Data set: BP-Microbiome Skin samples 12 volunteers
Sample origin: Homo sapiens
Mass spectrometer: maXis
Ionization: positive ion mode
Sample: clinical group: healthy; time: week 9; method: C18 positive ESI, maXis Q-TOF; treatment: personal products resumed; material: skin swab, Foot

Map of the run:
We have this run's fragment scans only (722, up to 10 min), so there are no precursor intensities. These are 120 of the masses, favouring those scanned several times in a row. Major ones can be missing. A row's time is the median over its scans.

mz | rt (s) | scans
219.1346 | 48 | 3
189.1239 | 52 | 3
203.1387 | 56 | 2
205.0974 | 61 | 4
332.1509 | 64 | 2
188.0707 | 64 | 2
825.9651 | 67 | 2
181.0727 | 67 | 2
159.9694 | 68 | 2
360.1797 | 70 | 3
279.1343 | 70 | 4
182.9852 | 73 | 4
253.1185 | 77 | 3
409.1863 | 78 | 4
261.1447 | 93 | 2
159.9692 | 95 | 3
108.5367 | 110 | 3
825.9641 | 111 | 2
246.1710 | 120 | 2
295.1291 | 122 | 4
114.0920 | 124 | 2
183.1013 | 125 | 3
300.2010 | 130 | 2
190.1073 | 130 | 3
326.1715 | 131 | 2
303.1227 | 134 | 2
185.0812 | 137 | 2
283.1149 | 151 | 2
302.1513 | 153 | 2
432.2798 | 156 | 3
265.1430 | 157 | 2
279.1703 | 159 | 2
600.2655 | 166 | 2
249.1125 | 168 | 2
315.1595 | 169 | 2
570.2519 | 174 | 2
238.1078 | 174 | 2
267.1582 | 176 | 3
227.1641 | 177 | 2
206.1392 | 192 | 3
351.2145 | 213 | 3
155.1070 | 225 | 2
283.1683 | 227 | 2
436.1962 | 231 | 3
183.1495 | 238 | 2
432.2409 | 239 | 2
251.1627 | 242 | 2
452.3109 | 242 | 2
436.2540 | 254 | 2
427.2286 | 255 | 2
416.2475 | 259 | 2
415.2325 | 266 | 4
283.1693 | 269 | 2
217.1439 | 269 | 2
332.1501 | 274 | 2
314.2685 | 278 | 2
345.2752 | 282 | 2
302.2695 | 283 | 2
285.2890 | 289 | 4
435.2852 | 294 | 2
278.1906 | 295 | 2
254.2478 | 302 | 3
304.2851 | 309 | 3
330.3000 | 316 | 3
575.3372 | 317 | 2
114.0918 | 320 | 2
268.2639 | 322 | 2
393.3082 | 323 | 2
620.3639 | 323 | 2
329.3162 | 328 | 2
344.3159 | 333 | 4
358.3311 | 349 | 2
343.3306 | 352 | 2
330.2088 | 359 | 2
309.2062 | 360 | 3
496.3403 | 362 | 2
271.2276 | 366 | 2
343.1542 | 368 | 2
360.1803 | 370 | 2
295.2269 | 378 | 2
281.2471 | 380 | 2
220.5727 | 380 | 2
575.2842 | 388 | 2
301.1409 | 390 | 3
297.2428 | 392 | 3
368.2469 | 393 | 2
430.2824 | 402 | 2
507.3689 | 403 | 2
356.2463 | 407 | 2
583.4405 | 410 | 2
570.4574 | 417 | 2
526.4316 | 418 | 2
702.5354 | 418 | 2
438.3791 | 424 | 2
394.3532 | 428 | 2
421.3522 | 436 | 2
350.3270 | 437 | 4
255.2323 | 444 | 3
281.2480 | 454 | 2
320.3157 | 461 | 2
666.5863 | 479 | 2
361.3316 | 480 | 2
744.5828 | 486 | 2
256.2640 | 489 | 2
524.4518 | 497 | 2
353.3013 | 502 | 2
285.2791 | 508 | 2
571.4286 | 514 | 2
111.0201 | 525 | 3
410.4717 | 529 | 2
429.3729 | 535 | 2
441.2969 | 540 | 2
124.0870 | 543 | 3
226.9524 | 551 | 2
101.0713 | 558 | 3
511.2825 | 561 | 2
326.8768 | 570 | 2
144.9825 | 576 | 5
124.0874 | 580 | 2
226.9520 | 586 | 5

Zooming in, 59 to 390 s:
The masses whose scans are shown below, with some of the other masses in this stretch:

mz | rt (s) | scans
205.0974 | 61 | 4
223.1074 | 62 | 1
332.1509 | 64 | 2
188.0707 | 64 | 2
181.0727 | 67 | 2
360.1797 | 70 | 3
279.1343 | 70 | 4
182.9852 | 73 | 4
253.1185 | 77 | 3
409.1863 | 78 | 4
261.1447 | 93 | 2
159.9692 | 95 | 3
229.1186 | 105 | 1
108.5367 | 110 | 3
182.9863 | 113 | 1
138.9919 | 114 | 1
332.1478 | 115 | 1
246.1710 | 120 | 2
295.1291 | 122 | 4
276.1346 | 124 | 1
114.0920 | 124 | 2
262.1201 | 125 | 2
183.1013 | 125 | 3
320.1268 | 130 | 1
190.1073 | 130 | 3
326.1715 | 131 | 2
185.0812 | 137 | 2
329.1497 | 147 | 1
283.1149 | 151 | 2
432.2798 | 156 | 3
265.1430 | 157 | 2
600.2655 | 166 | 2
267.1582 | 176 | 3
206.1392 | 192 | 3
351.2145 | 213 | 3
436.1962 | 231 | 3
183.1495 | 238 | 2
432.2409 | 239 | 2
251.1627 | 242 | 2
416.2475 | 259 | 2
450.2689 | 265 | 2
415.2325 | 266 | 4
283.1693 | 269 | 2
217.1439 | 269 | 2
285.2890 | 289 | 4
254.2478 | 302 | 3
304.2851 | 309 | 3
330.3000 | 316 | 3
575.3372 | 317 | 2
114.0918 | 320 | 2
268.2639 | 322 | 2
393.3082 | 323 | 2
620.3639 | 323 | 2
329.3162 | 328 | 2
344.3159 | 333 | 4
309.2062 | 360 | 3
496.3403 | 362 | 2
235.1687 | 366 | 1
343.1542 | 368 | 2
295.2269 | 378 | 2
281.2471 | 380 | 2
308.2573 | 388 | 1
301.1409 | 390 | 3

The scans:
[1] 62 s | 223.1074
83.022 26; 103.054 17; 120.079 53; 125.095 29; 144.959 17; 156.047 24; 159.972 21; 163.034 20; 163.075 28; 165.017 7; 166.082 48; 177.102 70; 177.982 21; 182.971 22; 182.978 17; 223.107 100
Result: C11H15N2O3+; most likely C11H14N2O3 as [M+H]+. No structure assigned. Likely class: Carboxylic acids and derivatives.
Ranked candidates for C11H14N2O3 [M+H]+: Glycyl-phenylalanine, NCC(=O)NC(Cc1ccccc1)C(=O)O, p=0.44; 2-(methylcarbamoylamino)-3-phenylpropanoic acid, CNC(=O)NC(Cc1ccccc1)C(=O)O, p=0.09; other, p=0.47
Peak assignments: 83.022 = C3H3N2O+ (loss of C8H12O2); 103.054 = C8H7+ (loss of C3H8N2O3); 125.095 = C8H13O+ (loss of C3H2N2O2); 163.075 = C10H11O2+ (loss of CH4N2O); 177.102 = C10H13N2O+ (loss of CH2O2); 223.107 = C11H15N2O3+ (precursor)

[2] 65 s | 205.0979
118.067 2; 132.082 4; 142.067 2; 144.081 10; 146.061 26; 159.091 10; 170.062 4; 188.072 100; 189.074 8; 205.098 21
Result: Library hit: Tryptophan; C11H12N2O2; [M+H]+; NC(Cc1c[nH]c2ccccc12)C(=O)O. The isomer O=C(O)CNCc1c[nH]c2ccccc12 fits about as well. Belongs to Indoles and derivatives.
Peak assignments: 132.082 = C9H10N+ (loss of C2H3NO2); 144.081 = C10H10N+ (loss of CH3NO2); 146.061 = C9H8NO+ (loss of C2H5NO); 159.091 = C10H11N2+ (loss of CH2O2); 188.072 = C11H10NO2+ (loss of NH3); 205.098 = C11H13N2O2+ (precursor)

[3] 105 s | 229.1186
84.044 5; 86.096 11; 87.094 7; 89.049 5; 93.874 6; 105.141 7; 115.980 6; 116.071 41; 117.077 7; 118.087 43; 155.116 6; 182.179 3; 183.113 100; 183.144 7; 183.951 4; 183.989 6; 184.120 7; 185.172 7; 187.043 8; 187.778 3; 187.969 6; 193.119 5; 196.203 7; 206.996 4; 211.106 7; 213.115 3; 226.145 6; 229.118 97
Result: C10H17N2O4+; most likely C10H16N2O4 as [M+H]+. No structure assigned. Likely class: Carboxylic acids and derivatives.
Ranked candidates for C10H16N2O4 [M+H]+: Pyroglutamylvaline, CC(C)C(NC(=O)C1CCC(=O)N1)C(=O)O, p=0.30; 3-(3,6-dioxo-5-propan-2-ylpiperazin-2-yl)propanoic acid, CC(C)C1NC(=O)C(CCC(=O)O)NC1=O, p=0.11; other, p=0.59
Peak assignments: 84.044 = C4H6NO+ (loss of C6H11NO3); 86.096 = C5H12N+ (loss of C5H5NO4); 116.071 = C5H10NO2+ (loss of C5H7NO2); 118.087 = C5H12NO2+ (loss of C5H5NO2); 183.113 = C9H15N2O2+ (loss of CH2O2); 211.106 = C10H15N2O3+ (loss of H2O); 229.118 = C10H17N2O4+ (precursor)

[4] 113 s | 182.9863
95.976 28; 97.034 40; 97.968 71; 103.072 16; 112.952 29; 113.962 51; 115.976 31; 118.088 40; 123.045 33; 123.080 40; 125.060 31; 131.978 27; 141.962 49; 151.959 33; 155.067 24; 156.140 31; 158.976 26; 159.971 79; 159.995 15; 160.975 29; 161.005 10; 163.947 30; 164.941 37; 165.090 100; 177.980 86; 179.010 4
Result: Likely inorganic or metal-containing ion. This scan alone may not settle the call.

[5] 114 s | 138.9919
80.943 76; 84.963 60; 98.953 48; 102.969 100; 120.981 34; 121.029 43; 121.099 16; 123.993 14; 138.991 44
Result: Likely inorganic or metal-containing ion.

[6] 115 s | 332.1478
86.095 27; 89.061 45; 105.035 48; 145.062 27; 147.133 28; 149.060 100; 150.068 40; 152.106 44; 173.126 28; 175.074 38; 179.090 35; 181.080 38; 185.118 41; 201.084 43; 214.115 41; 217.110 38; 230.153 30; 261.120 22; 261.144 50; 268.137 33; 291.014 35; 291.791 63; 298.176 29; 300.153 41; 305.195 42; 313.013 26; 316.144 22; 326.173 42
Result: Best ion formula, uncertain: C18H22NO5+. This scan alone may not settle the call. Much of the strong signal is not assigned to this ion.

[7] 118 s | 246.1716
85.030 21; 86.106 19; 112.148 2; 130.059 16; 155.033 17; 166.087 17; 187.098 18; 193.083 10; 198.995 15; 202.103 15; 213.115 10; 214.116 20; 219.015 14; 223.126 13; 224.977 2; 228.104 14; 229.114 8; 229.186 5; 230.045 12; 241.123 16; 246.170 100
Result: Best ion formula, uncertain: C12H24NO4+. This scan alone may not settle the call.

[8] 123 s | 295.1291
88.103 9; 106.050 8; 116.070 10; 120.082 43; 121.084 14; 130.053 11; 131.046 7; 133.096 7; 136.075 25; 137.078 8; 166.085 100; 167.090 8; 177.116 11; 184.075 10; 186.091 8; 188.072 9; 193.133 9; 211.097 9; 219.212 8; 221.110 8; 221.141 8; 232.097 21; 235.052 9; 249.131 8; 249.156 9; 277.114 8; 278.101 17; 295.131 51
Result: [M+H]+ of C14H18N2O5: Glutamylphenylalanine, NC(CCC(=O)NC(Cc1ccccc1)C(=O)O)C(=O)O. Likely class: Carboxylic acids and derivatives.
Ranked candidates for C14H18N2O5 [M+H]+: Glutamylphenylalanine, NC(CCC(=O)NC(Cc1ccccc1)C(=O)O)C(=O)O, p=1.00; other, p=0.00
Peak assignments: 106.050 = C3H8NO3+ (loss of C11H11NO2); 116.070 = C5H10NO2+ (loss of C9H9NO3); 131.046 = C4H7N2O3+ (loss of C10H12O2); 133.096 = C5H13N2O2+ (loss of C9H6O3); 136.075 = C8H10NO+ (loss of C6H9NO4); 166.085 = C9H12NO2+ (*NC(Cc1ccccc1)C(=O)O); 184.075 = C12H10NO+; 186.091 = C12H12NO+ (loss of C2H7NO4); 193.133 = C11H17N2O+ (loss of C3H2O4); 211.097 = C11H15O4+ (loss of C3H4N2O); 232.097 = C13H14NO3+ (loss of CH5NO2); 278.101 = C14H16NO5+ (loss of NH3); 295.131 = C14H19N2O5+ (precursor)

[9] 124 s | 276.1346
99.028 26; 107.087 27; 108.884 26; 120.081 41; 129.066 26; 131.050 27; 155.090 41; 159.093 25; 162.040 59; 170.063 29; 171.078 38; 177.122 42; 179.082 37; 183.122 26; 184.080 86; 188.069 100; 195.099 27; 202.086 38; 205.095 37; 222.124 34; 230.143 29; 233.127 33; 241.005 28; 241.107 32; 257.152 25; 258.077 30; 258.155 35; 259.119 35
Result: Losses from the precursor: HNCO to 233.127. By mass alone: 120.081 C8H10N+, 107.087 C8H11+. Possible markers: 120.081 (phenylalanine immonium). Formula: undetermined. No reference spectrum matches.

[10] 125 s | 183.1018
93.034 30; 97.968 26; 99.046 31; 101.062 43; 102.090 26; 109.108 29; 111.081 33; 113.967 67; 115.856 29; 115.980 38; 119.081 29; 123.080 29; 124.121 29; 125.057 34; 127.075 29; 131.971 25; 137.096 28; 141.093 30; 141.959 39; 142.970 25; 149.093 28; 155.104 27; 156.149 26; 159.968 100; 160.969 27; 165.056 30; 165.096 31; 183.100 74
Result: Best ion formula, uncertain: C10H15O3+. Much of the strong signal is not assigned to this ion.

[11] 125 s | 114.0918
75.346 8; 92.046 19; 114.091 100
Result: Best ion formula, uncertain: C6H12NO+. This scan alone may not settle the call.

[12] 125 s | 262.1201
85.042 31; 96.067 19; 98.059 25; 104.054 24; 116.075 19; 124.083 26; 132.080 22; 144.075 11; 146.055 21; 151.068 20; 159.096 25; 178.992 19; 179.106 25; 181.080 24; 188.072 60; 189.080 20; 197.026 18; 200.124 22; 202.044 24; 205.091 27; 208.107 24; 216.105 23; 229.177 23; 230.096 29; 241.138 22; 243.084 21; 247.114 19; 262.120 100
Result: Best ion formula, uncertain: C13H16N3O3+. This scan alone may not settle the call. Much of the strong signal is not assigned to this ion.

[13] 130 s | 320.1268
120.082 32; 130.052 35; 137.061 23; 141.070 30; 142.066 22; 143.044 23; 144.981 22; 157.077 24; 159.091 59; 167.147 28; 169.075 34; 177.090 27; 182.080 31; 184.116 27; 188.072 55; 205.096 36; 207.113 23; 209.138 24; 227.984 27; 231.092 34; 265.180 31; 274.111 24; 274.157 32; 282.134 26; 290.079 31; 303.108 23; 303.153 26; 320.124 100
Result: Best ion formula, uncertain: C15H18N3O5+. This scan alone may not settle the call.
Ranked candidates for C15H17N3O5 [M+H]+: aspartyltryptophan, NC(CC(=O)O)C(=O)NC(Cc1c[nH]c2ccccc12)C(=O)O, p=0.24; O=C(CCC(=O)NC(Cc1c[nH]c2ccccc12)C(=O)O)NO, p=0.04; NC(CC(=O)NC(Cc1c[nH]c2ccccc12)C(=O)O)C(=O)O, p=0.04; Tryptophyl-Aspartate, NC(Cc1c[nH]c2ccccc12)C(=O)NC(CC(=O)O)C(=O)O, p=0.03; other, p=0.65
Peak assignments: 120.082 = C8H10N+; 137.061 = C8H9O2+ (loss of C7H9N3O3); 141.070 = C11H9+ (loss of C4H9N3O5); 142.066 = C10H8N+ (loss of C5H10N2O5); 143.044 = C5H7N2O3+ (loss of C10H11NO2); 157.077 = C10H9N2+ (loss of C5H9NO5); 159.091 = C10H11N2+ (loss of C5H7NO5); 169.075 = C11H9N2+ (loss of C4H9NO5); 177.090 = C11H13O2+ (loss of C4H5N3O3); 182.080 = C9H12NO3+ (loss of C6H6N2O2); 188.072 = C11H10NO2+ (loss of C4H8N2O3); 205.096 = C11H13N2O2+ (loss of C4H5NO3); 207.113 = C11H15N2O2+ (loss of C4H3NO3); 290.079 = C13H12N3O5+ (loss of C2H6); 320.124 = C15H18N3O5+ (precursor)

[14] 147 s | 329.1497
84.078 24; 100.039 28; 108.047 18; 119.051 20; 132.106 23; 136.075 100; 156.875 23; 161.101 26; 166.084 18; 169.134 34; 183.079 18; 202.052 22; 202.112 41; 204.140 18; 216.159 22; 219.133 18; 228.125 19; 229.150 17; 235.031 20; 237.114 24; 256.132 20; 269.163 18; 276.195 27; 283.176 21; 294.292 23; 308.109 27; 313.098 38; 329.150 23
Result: Best ion formula, uncertain: C18H21N2O4+.

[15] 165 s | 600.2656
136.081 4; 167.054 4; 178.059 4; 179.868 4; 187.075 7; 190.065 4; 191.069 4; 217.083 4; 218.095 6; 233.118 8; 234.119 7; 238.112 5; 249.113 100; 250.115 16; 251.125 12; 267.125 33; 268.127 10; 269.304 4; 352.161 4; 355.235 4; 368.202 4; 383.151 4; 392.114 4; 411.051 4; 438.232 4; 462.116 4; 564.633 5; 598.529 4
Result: The ion is C28H42NO13+. Likely class: Lignan glycosides.
Peak assignments: 167.054 = C5H11O6+; 187.075 = C12H11O2+; 218.095 = C16H12N+; 233.118 = C14H17O3+; 249.113 = C14H17O4+

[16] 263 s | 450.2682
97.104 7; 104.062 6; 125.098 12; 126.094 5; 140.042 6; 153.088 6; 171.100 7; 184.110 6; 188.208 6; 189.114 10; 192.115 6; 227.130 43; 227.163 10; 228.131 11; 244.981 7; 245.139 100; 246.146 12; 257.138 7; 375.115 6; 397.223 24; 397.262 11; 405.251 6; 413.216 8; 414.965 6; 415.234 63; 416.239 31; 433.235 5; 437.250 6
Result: The ion is C21H40NO9+. Likely class: Glycerolipids.
Peak assignments: 189.114 = C9H17O4+; 227.163 = C13H23O3+; 245.139 = C12H21O5+; 257.138 = C13H21O5+ (loss of C8H19NO4); 397.223 = C21H33O7+ (loss of 2 H2O + NH3); 405.251 = C20H37O8+ (loss of CH3NO); 415.234 = C21H35O8+ (loss of H2O + NH3)

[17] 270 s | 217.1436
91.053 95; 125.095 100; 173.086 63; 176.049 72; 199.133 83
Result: Best ion formula, uncertain: C11H21O4+.
Ranked candidates for C11H20O4 [M+H]+: 4-(dimethoxymethyl)-2,2,5,5-tetramethyloxolan-3-one, COC(OC)C1C(=O)C(C)(C)OC1(C)C, p=0.07; methyl 4-(2-hydroxy-6-methyloxan-2-yl)butanoate, COC(=O)CCCC1(O)CCCC(C)O1, p=0.04; other, p=0.89
Peak assignments: 91.053 = C7H7+; 125.095 = C8H13O+ (loss of C3H8O3); 199.133 = C11H19O3+ (loss of H2O)

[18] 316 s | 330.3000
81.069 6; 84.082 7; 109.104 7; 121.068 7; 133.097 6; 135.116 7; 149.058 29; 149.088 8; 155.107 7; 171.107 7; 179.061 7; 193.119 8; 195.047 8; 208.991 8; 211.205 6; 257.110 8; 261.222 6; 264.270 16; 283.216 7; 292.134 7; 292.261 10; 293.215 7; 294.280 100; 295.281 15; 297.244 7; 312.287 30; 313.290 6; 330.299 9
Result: The ion is C19H40NO3+.
Peak assignments: 81.069 = C6H9+; 84.082 = C5H10N+; 135.116 = C10H15+; 155.107 = C9H15O2+; 211.205 = C14H27O+ (loss of C5H13NO2); 264.270 = C18H34N+; 294.280 = C19H36NO+ (loss of 2 H2O); 312.287 = C19H38NO2+ (loss of H2O); 330.299 = C19H40NO3+ (precursor)

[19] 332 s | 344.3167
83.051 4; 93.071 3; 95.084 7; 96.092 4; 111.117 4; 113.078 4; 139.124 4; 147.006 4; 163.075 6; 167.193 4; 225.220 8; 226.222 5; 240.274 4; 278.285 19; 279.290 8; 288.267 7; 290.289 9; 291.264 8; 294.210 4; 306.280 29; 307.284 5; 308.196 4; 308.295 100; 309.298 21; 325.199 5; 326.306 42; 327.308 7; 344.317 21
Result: C20H42NO3+; most likely C20H41NO3 as [M+H]+. No structure assigned.
Peak assignments: 95.084 = C7H11+; 225.220 = C15H29O+ (loss of C5H13NO2); 278.285 = C19H36N+; 308.295 = C20H38NO+ (loss of 2 H2O); 326.306 = C20H40NO2+ (loss of H2O); 344.317 = C20H42NO3+ (precursor)

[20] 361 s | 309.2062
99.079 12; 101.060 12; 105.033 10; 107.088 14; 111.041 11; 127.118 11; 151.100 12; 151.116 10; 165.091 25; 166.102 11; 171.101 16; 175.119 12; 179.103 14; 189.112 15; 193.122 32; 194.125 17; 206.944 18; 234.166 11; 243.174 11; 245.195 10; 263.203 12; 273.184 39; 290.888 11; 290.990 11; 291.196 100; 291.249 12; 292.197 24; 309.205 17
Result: The ion is C18H29O4+.
Peak assignments: 99.079 = C6H11O+; 101.060 = C5H9O2+; 105.033 = C7H5O+; 165.091 = C10H13O2+ (loss of C8H16O2); 171.101 = C9H15O3+ (loss of C9H14O); 189.112 = C9H17O4+ (loss of C9H12); 193.122 = C12H17O2+ (loss of C6H12O2); 243.174 = C17H23O+; 273.184 = C18H25O2+ (loss of 2 H2O); 291.196 = C18H27O3+ (loss of H2O); 309.205 = C18H29O4+ (precursor)

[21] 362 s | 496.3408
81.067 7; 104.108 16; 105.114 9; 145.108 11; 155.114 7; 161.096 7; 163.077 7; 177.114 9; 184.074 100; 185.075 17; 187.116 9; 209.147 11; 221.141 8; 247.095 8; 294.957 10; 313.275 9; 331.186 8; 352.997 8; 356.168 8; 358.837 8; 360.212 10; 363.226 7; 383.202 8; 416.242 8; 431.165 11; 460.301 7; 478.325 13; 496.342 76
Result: LPC 16:0, C24H50NO7P, [M+H]+; lysophosphatidylcholine by its class-specific fragments. Branching and the place of the chain on the backbone are not determined.
Peak assignments: 104.108 = C5H14NO+; 161.096 = C11H13O+; 184.074 = C5H15NO4P+; 313.275 = C19H37O3+ (loss of C5H14NO4P); 331.186 = C13H32O7P+ (loss of C11H19N); 360.212 = C14H35NO7P+ (loss of C10H16); 478.325 = C24H49NO6P+ (loss of H2O); 496.342 = C24H51NO7P+ (precursor)

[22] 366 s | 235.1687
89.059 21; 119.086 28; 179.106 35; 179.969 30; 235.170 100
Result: The ion is C15H23O2+.
Ranked candidates for C15H22O2 [M+H]+: Petasol, C=C(C)C1CC2(C)C(=CC1=O)CCC(O)C2C, p=0.28; other, p=0.72
Peak assignments: 119.086 = C9H11+ (loss of C6H12O2); 179.106 = C11H15O2+ (loss of C4H8); 235.170 = C15H23O2+ (precursor)

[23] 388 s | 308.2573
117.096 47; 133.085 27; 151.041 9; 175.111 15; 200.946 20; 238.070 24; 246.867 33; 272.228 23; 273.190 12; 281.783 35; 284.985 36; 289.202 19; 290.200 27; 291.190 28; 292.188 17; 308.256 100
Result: Best ion formula, uncertain: C17H35NNaO2+. Another ion of the same compound would help confirm this. Much of the strong signal is not assigned to this ion.

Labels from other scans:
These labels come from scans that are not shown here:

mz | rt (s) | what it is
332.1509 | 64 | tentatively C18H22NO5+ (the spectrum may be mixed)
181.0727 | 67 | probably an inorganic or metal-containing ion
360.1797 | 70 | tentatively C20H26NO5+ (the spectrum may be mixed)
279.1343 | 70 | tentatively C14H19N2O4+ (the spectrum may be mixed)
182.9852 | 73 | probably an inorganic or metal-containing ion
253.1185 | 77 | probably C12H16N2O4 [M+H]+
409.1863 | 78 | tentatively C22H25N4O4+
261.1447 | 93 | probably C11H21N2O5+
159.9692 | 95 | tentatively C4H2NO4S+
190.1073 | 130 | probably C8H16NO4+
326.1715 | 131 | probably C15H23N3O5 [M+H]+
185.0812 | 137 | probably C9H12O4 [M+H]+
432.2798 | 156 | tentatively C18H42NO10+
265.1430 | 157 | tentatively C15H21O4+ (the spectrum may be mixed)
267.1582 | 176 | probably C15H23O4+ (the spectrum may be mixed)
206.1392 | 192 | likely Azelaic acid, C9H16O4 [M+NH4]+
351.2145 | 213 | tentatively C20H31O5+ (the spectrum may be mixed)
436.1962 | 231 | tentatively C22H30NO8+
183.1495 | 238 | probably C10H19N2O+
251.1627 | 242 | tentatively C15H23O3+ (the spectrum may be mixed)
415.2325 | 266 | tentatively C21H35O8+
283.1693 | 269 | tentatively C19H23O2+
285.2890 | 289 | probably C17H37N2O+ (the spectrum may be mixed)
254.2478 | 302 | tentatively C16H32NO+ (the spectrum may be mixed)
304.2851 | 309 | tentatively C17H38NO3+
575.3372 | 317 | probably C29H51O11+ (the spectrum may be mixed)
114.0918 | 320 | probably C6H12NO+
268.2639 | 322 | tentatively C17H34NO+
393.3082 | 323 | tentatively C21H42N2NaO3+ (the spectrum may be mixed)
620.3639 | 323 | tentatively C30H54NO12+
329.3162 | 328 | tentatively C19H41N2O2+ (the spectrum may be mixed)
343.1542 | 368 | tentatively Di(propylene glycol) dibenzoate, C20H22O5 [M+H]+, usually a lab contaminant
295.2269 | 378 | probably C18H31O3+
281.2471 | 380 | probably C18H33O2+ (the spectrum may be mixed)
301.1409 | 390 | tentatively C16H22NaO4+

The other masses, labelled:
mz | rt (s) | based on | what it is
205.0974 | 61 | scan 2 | putatively Tryptophan or an isomer, C11H12N2O2 [M+H]+
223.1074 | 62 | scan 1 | probably C11H14N2O3 [M+H]+
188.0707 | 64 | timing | probably [M+H-NH3]+ of the molecule that gives 205.0974 (putatively Tryptophan or an isomer)
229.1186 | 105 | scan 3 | probably C10H16N2O4 [M+H]+
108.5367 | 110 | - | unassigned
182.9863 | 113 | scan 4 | probably an inorganic or metal-containing ion
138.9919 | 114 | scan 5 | probably an inorganic or metal-containing ion
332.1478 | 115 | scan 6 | tentatively C18H22NO5+ (the spectrum may be mixed)
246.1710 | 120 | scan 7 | tentatively C12H24NO4+
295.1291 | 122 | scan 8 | Glutamylphenylalanine, C14H18N2O5 [M+H]+
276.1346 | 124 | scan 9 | unassigned
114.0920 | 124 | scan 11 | tentatively C6H12NO+
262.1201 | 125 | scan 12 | tentatively C13H16N3O3+ (the spectrum may be mixed)
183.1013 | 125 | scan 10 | tentatively C10H15O3+ (the spectrum may be mixed)
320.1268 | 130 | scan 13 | tentatively C15H18N3O5+
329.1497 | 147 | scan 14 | tentatively C18H21N2O4+
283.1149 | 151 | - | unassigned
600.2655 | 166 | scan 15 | C28H42NO13+
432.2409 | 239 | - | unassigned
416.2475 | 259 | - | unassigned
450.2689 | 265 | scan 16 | C21H40NO9+
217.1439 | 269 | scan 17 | tentatively C11H21O4+
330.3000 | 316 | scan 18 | C19H40NO3+
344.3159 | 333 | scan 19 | probably C20H41NO3 [M+H]+
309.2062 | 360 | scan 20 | C18H29O4+
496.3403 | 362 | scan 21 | LPC 16:0, C24H50NO7P [M+H]+
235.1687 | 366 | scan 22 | C15H23O2+
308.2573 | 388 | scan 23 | tentatively C17H35NNaO2+ (the spectrum may be mixed)

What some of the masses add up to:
- At 61 s, 2 masses probably come from one molecule, putatively Tryptophan or an isomer (C11H12N2O2): 205.0974 [M+H]+ and 188.0707 [M+H-NH3]+.